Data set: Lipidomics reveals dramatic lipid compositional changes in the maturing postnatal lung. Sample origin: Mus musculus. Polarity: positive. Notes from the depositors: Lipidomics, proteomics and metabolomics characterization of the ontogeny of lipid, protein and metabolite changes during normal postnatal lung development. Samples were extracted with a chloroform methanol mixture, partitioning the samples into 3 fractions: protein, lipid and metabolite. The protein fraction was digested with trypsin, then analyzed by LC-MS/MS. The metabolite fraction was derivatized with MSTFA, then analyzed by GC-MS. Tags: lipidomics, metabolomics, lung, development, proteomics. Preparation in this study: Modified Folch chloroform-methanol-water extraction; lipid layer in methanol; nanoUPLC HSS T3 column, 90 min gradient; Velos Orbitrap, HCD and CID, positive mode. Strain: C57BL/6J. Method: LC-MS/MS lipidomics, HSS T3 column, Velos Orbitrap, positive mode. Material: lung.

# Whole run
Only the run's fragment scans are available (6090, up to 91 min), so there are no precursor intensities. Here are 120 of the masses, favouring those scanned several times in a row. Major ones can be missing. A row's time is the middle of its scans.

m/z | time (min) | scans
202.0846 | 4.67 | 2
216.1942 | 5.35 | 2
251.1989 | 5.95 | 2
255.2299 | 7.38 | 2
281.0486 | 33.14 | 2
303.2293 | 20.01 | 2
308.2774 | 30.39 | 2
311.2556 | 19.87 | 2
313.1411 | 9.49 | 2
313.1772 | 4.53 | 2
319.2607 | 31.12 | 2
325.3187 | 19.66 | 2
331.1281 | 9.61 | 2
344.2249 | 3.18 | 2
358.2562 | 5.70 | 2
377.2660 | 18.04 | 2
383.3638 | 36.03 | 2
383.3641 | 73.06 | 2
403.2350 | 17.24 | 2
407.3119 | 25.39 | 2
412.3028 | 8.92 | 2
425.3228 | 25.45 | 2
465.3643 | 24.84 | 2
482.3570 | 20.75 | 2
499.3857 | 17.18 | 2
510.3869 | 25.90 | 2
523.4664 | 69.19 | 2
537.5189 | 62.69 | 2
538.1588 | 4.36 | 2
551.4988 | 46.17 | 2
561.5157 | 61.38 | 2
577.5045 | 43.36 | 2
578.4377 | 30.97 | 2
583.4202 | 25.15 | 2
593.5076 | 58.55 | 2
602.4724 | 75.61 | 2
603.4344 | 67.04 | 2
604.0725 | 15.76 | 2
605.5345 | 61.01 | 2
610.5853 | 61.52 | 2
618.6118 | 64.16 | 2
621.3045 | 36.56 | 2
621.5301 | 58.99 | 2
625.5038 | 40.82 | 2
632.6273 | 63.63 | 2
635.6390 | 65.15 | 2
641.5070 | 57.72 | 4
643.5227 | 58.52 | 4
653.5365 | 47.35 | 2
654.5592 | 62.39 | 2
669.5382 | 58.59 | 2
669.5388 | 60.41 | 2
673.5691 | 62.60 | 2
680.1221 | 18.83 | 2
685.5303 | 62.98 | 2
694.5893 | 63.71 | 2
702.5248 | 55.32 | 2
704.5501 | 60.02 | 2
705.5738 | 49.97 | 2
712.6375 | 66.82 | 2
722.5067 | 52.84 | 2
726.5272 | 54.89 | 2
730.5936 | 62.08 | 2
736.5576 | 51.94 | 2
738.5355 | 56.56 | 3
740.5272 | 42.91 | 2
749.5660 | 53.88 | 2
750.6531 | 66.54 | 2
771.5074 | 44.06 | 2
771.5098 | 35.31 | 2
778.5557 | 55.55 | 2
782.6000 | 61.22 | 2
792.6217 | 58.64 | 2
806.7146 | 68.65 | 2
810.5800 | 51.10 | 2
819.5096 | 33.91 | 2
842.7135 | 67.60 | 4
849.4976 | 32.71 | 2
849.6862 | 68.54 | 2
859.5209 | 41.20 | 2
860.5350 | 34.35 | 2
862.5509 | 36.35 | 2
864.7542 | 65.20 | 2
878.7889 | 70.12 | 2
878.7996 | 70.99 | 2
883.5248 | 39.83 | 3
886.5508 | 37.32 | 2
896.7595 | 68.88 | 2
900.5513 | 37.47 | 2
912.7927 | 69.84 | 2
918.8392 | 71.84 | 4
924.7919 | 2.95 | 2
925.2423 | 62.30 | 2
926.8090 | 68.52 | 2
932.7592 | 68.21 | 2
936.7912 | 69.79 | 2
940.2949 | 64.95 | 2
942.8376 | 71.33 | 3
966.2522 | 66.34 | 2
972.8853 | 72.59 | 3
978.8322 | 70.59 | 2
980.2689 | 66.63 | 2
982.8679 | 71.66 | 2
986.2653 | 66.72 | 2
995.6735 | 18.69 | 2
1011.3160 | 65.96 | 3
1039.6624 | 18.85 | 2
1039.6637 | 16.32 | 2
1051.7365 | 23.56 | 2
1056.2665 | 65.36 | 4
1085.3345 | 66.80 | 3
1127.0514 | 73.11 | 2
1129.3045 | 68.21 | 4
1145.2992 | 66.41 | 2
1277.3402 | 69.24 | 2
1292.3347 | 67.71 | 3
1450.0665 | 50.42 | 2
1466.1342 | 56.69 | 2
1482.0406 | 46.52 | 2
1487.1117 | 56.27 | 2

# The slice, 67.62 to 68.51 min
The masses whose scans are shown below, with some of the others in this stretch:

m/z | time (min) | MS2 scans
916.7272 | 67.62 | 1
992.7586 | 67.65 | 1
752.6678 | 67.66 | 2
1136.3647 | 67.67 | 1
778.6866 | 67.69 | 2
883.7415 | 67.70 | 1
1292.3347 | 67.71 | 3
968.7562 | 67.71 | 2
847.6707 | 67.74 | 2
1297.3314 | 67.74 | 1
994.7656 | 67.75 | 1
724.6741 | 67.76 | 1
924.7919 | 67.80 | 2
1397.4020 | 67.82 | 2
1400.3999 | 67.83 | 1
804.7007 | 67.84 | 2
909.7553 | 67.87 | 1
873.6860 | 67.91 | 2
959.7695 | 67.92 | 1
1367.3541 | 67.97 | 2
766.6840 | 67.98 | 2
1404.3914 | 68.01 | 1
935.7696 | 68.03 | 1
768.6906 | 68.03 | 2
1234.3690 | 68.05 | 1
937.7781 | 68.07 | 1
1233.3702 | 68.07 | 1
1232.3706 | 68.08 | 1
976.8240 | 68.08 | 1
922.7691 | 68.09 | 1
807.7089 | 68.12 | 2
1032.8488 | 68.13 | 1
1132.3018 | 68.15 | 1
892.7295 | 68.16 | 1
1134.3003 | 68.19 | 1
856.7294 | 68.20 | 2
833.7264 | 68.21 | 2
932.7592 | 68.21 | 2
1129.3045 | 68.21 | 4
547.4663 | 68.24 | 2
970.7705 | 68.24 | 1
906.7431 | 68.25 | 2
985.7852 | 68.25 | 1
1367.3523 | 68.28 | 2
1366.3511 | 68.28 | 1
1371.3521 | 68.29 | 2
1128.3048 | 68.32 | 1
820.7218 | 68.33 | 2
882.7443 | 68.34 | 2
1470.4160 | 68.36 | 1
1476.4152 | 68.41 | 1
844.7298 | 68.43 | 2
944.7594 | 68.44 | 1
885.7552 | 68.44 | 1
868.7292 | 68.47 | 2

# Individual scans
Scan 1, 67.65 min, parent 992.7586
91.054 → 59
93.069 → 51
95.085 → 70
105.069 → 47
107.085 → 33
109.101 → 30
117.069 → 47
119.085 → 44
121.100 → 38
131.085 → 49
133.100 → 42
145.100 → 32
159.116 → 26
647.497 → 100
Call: Lipid: TG 62:14 (C65H98O6, [M+NH4]+).
Fragment ions:
- 647.497 C43H67O4+
- 159.116 C12H15+
- 145.100 C11H13+
- 133.100 C10H13+
- 131.085 C10H11+
- 121.100 C9H13+
- 119.085 C9H11+
- 117.069 C9H9+
- 109.101 C8H13+
- 107.085 C8H11+
- 105.069 C8H9+
- 95.085 C7H11+
- 93.069 C7H9+
- 91.054 C7H7+

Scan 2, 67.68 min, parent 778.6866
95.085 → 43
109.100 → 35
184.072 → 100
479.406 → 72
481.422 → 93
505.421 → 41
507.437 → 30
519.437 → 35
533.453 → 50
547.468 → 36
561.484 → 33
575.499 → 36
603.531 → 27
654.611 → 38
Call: Level 3: TG 45:2 | C48H88O6 | [M+NH4]+.
Fragment ions:
- 603.531 C39H71O4+ (C9H21NO2 lost)
- 575.499 C37H67O4+
- 561.484 C36H65O4+
- 547.468 C35H63O4+
- 533.453 C34H61O4+
- 519.437 C33H59O4+
- 507.437 C32H59O4+
- 505.421 C32H57O4+
- 481.422 C30H57O4+
- 479.406 C30H55O4+
- 109.100 C8H13+
- 95.085 C7H11+

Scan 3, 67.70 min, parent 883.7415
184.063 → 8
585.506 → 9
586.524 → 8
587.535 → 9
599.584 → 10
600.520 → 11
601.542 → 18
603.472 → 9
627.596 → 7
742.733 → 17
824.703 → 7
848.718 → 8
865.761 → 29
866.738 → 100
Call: Composition C55H99N2O6+; not identified further. Another ion of the same compound would help confirm this. Confidence 0.97.
Fragment ions:
- 866.738 C55H98N2O5+•
- 600.520 C38H68N2O3+•
- 599.584 C40H75N2O+
- 587.535 C39H71O3+
- 585.506 C35H69O6+

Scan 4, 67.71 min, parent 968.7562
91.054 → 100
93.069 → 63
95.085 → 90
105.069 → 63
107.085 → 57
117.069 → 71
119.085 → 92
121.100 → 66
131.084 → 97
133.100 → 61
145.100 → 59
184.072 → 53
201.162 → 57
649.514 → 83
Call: Fragments with one fitting formula: 145.100 C11H13+, 133.100 C10H13+, 131.084 C10H11+, 121.100 C9H13+, 119.085 C9H11+, 117.069 C9H9+, 107.085 C8H11+, 105.069 C8H9+, 95.085 C7H11+, 93.069 C7H9+, 91.054 C7H7+.

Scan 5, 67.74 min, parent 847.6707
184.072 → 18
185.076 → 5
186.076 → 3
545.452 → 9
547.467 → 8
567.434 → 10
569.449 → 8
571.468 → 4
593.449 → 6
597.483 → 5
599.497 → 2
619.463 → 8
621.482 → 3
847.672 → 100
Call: No confident match or formula.

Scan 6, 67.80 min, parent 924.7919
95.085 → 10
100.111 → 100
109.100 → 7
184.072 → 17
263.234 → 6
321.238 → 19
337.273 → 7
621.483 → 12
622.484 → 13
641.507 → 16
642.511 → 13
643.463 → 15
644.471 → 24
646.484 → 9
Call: Ion formula probably C59H106NO6+. Confidence 0.77.
Fragment ions:
- 263.234 C18H31O+
- 109.100 C8H13+
- 95.085 C7H11+

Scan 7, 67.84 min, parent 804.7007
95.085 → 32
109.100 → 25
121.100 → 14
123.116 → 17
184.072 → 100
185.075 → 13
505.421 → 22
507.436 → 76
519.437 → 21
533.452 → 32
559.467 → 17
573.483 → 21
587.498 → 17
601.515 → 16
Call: [M+NH4]+ of TG 47:3, C50H90O6 (rule-based lipid annotation).
Fragment ions:
- 601.515 C39H69O4+
- 587.498 C38H67O4+
- 573.483 C37H65O4+
- 559.467 C36H63O4+
- 533.452 C34H61O4+
- 519.437 C33H59O4+
- 507.436 C32H59O4+
- 505.421 C32H57O4+
- 123.116 C9H15+
- 121.100 C9H13+
- 109.100 C8H13+
- 95.085 C7H11+

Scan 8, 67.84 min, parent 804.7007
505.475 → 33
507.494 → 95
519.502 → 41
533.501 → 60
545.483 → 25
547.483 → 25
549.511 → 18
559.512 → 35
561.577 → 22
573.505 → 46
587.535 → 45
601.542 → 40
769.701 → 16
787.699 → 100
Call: Ion formula probably C50H94NO6+.

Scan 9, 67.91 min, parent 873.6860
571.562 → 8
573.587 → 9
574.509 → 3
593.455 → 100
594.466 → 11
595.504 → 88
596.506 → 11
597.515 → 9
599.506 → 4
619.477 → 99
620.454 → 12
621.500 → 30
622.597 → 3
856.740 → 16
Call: Ion C55H94NaO6+, likely [M+Na]+ of C55H94O6; structure open. A better scan would help confirm this. Confidence 0.91.
Fragment ions:
- 621.500 C36H70NaO6+
- 597.515 C38H70NaO3+
- 593.455 C39H61O4+
- 571.562 C36H75O4+

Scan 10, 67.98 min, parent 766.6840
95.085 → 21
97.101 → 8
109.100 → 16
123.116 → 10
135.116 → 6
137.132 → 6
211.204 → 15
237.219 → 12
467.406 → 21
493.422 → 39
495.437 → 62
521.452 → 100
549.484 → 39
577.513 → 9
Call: [M+NH4]+ of TG 44:1, C47H88O6 (rule-based lipid annotation).
Fragment ions:
- 577.513 C37H69O4+ (C10H23NO2 lost)
- 549.484 C35H65O4+
- 521.452 C33H61O4+
- 495.437 C31H59O4+
- 493.422 C31H57O4+
- 467.406 C29H55O4+
- 237.219 C16H29O+
- 211.204 C14H27O+
- 137.132 C10H17+
- 135.116 C10H15+
- 123.116 C9H15+
- 109.100 C8H13+
- 97.101 C7H13+
- 95.085 C7H11+

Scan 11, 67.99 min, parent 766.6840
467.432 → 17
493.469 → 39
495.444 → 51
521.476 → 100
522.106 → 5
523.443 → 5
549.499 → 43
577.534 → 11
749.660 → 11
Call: Composition C47H92NO6+; not identified further.

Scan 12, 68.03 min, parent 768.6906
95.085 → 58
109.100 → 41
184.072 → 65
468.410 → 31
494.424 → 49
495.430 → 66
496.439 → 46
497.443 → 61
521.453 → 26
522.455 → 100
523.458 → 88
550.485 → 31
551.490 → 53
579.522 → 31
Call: Fragments with one fitting formula: 109.100 C8H13+, 95.085 C7H11+.

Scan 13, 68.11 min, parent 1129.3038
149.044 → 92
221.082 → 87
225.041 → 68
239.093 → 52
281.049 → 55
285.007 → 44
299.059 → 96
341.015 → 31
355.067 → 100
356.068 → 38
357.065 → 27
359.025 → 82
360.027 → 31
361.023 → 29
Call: Fragments with one fitting formula: 149.044 C5H9O5+.

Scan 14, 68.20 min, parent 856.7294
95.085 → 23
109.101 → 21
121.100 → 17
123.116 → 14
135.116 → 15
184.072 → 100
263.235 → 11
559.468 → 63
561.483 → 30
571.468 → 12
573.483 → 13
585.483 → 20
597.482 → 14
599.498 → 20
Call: Level 3: TG 51:5 | C54H94O6 | [M+NH4]+.
Fragment ions:
- 599.498 C39H67O4+
- 597.482 C39H65O4+
- 585.483 C38H65O4+
- 573.483 C37H65O4+
- 571.468 C37H63O4+
- 561.483 C36H65O4+
- 559.468 C36H63O4+
- 263.235 C18H31O+
- 135.116 C10H15+
- 123.116 C9H15+
- 121.100 C9H13+
- 109.101 C8H13+
- 95.085 C7H11+

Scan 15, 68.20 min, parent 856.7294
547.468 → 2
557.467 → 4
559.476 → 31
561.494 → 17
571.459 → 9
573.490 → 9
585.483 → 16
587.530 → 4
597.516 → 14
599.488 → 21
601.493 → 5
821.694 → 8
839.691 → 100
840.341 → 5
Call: Composition C54H98NO6+; not identified further. A better scan would help confirm this.

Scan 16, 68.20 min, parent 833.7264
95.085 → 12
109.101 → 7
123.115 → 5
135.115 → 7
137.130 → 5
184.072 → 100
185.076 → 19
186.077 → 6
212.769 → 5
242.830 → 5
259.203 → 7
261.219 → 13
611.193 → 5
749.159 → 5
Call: Fragments with one fitting formula: 109.101 C8H13+, 95.085 C7H11+.

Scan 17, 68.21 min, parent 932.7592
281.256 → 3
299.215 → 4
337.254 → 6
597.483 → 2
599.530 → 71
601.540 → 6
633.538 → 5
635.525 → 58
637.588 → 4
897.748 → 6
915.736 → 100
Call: Composition C60H102NO6+; not identified further. Confidence 0.94. Likely class: Glycerolipids. A better scan would help confirm this.
Fragment ions:
- 915.736 C60H99O6+ (NH3 lost)
- 635.525 C42H69NO3+•
- 633.538 C40H73O5+

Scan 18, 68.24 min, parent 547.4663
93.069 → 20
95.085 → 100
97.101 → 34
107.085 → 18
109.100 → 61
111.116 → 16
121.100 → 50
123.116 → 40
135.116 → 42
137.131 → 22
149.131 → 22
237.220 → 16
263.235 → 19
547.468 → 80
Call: Composition C35H63O4+; not identified further. Confidence 0.97.
Fragment ions:
- 547.468 C35H63O4+ precursor
- 263.235 C18H31O+
- 237.220 C16H29O+
- 149.131 C11H17+
- 137.131 C10H17+
- 135.116 C10H15+
- 123.116 C9H15+
- 121.100 C9H13+
- 111.116 C8H15+
- 109.100 C8H13+
- 107.085 C8H11+
- 97.101 C7H13+
- 95.085 C7H11+
- 93.069 C7H9+

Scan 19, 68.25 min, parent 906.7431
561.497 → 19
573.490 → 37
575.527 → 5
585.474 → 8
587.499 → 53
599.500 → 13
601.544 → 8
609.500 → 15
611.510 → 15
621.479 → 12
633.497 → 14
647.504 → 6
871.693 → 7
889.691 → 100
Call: Ion formula probably C58H100NO6+. A better scan would help confirm this.

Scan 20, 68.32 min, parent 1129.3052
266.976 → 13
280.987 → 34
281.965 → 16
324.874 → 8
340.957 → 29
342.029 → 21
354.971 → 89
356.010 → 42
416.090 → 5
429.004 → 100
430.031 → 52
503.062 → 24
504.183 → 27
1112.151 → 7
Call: Likely siloxane background ion. A better scan would help confirm this. Confidence 0.93.

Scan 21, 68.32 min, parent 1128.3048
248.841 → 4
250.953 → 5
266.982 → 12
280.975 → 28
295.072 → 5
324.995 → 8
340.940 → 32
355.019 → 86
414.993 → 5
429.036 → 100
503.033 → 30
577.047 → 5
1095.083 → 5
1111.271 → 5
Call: Likely siloxane background ion. A better scan would help confirm this. Confidence 0.93.

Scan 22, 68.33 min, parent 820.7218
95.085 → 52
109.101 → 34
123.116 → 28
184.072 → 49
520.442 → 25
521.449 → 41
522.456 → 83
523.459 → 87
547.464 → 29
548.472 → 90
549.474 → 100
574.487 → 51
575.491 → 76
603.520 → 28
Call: Fragments with one fitting formula: 123.116 C9H15+, 109.101 C8H13+, 95.085 C7H11+.

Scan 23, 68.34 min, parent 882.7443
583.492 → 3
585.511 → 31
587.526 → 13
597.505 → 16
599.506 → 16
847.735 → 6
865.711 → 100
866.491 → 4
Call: Composition C56H100NO6+; not identified further. A better scan would help confirm this.

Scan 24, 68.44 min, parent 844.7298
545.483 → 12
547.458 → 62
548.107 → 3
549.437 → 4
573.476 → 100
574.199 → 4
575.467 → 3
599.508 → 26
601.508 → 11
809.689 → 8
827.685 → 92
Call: Composition C53H98NO6+; not identified further.

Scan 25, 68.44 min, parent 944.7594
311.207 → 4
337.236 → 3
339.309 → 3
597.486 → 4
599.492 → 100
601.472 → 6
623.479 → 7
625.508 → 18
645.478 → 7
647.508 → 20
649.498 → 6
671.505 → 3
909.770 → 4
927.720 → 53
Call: Composition C61H102NO6+; not identified further.

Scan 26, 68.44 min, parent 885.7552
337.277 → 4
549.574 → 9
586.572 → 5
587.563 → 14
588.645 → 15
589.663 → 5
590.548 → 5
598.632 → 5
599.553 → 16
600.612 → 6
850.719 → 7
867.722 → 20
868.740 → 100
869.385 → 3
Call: Ion formula probably C55H101N2O6+. Another ion of the same compound would help confirm this.

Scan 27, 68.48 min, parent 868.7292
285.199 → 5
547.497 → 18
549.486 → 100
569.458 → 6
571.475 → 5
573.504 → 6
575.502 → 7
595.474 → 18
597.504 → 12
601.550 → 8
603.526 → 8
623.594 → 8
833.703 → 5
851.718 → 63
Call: Ion formula probably C55H98NO6+.
Fragment ions:
- 623.594 C40H79O4+
- 601.550 C40H73O3+
- 597.504 C36H69O6+
- 595.474 C35H65NO6+•
- 573.504 C34H69O6+
- 549.486 C35H65O4+

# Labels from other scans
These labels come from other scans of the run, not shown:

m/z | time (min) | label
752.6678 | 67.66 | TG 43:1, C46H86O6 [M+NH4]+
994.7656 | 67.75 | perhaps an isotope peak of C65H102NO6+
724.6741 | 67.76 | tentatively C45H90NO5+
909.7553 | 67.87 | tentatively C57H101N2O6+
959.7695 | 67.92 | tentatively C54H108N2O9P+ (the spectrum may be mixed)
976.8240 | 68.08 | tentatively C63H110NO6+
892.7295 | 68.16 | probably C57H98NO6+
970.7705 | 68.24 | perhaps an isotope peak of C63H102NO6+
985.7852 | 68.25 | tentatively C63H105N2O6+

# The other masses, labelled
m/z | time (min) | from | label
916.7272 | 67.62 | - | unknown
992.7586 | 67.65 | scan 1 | TG 62:14, C65H98O6 [M+NH4]+
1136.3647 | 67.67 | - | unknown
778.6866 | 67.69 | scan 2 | TG 45:2, C48H88O6 [M+NH4]+
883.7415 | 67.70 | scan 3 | probably C55H99N2O6+
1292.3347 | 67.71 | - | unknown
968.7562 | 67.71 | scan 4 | unknown
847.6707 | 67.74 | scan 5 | unknown
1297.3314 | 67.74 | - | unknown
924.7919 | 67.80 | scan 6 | tentatively C59H106NO6+
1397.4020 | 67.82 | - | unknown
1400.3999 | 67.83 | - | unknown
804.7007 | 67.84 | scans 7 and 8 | TG 47:3, C50H90O6 [M+NH4]+
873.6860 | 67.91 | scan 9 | probably C55H94O6 [M+Na]+
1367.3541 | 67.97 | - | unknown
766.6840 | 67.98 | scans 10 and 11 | TG 44:1, C47H88O6 [M+NH4]+
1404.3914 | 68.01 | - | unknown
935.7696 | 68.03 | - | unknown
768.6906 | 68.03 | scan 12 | unknown
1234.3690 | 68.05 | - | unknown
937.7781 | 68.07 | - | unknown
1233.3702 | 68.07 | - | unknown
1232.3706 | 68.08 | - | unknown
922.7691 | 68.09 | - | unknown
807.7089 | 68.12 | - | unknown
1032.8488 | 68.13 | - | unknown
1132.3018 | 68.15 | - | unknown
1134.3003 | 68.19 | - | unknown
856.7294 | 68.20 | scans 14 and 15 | TG 51:5, C54H94O6 [M+NH4]+
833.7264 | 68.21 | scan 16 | unknown
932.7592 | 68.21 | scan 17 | probably C60H102NO6+
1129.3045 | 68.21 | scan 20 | probably a siloxane background ion
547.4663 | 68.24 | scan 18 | C35H63O4+
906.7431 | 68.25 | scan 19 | tentatively C58H100NO6+
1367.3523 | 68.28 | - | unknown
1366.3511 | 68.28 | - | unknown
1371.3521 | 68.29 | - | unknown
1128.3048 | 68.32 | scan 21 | probably a siloxane background ion
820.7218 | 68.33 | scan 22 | unknown
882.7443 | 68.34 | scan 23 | probably C56H100NO6+
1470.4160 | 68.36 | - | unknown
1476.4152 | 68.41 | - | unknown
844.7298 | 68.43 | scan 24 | probably C53H98NO6+
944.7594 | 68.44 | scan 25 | probably C61H102NO6+
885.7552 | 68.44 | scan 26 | tentatively C55H101N2O6+
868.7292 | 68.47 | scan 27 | tentatively C55H98NO6+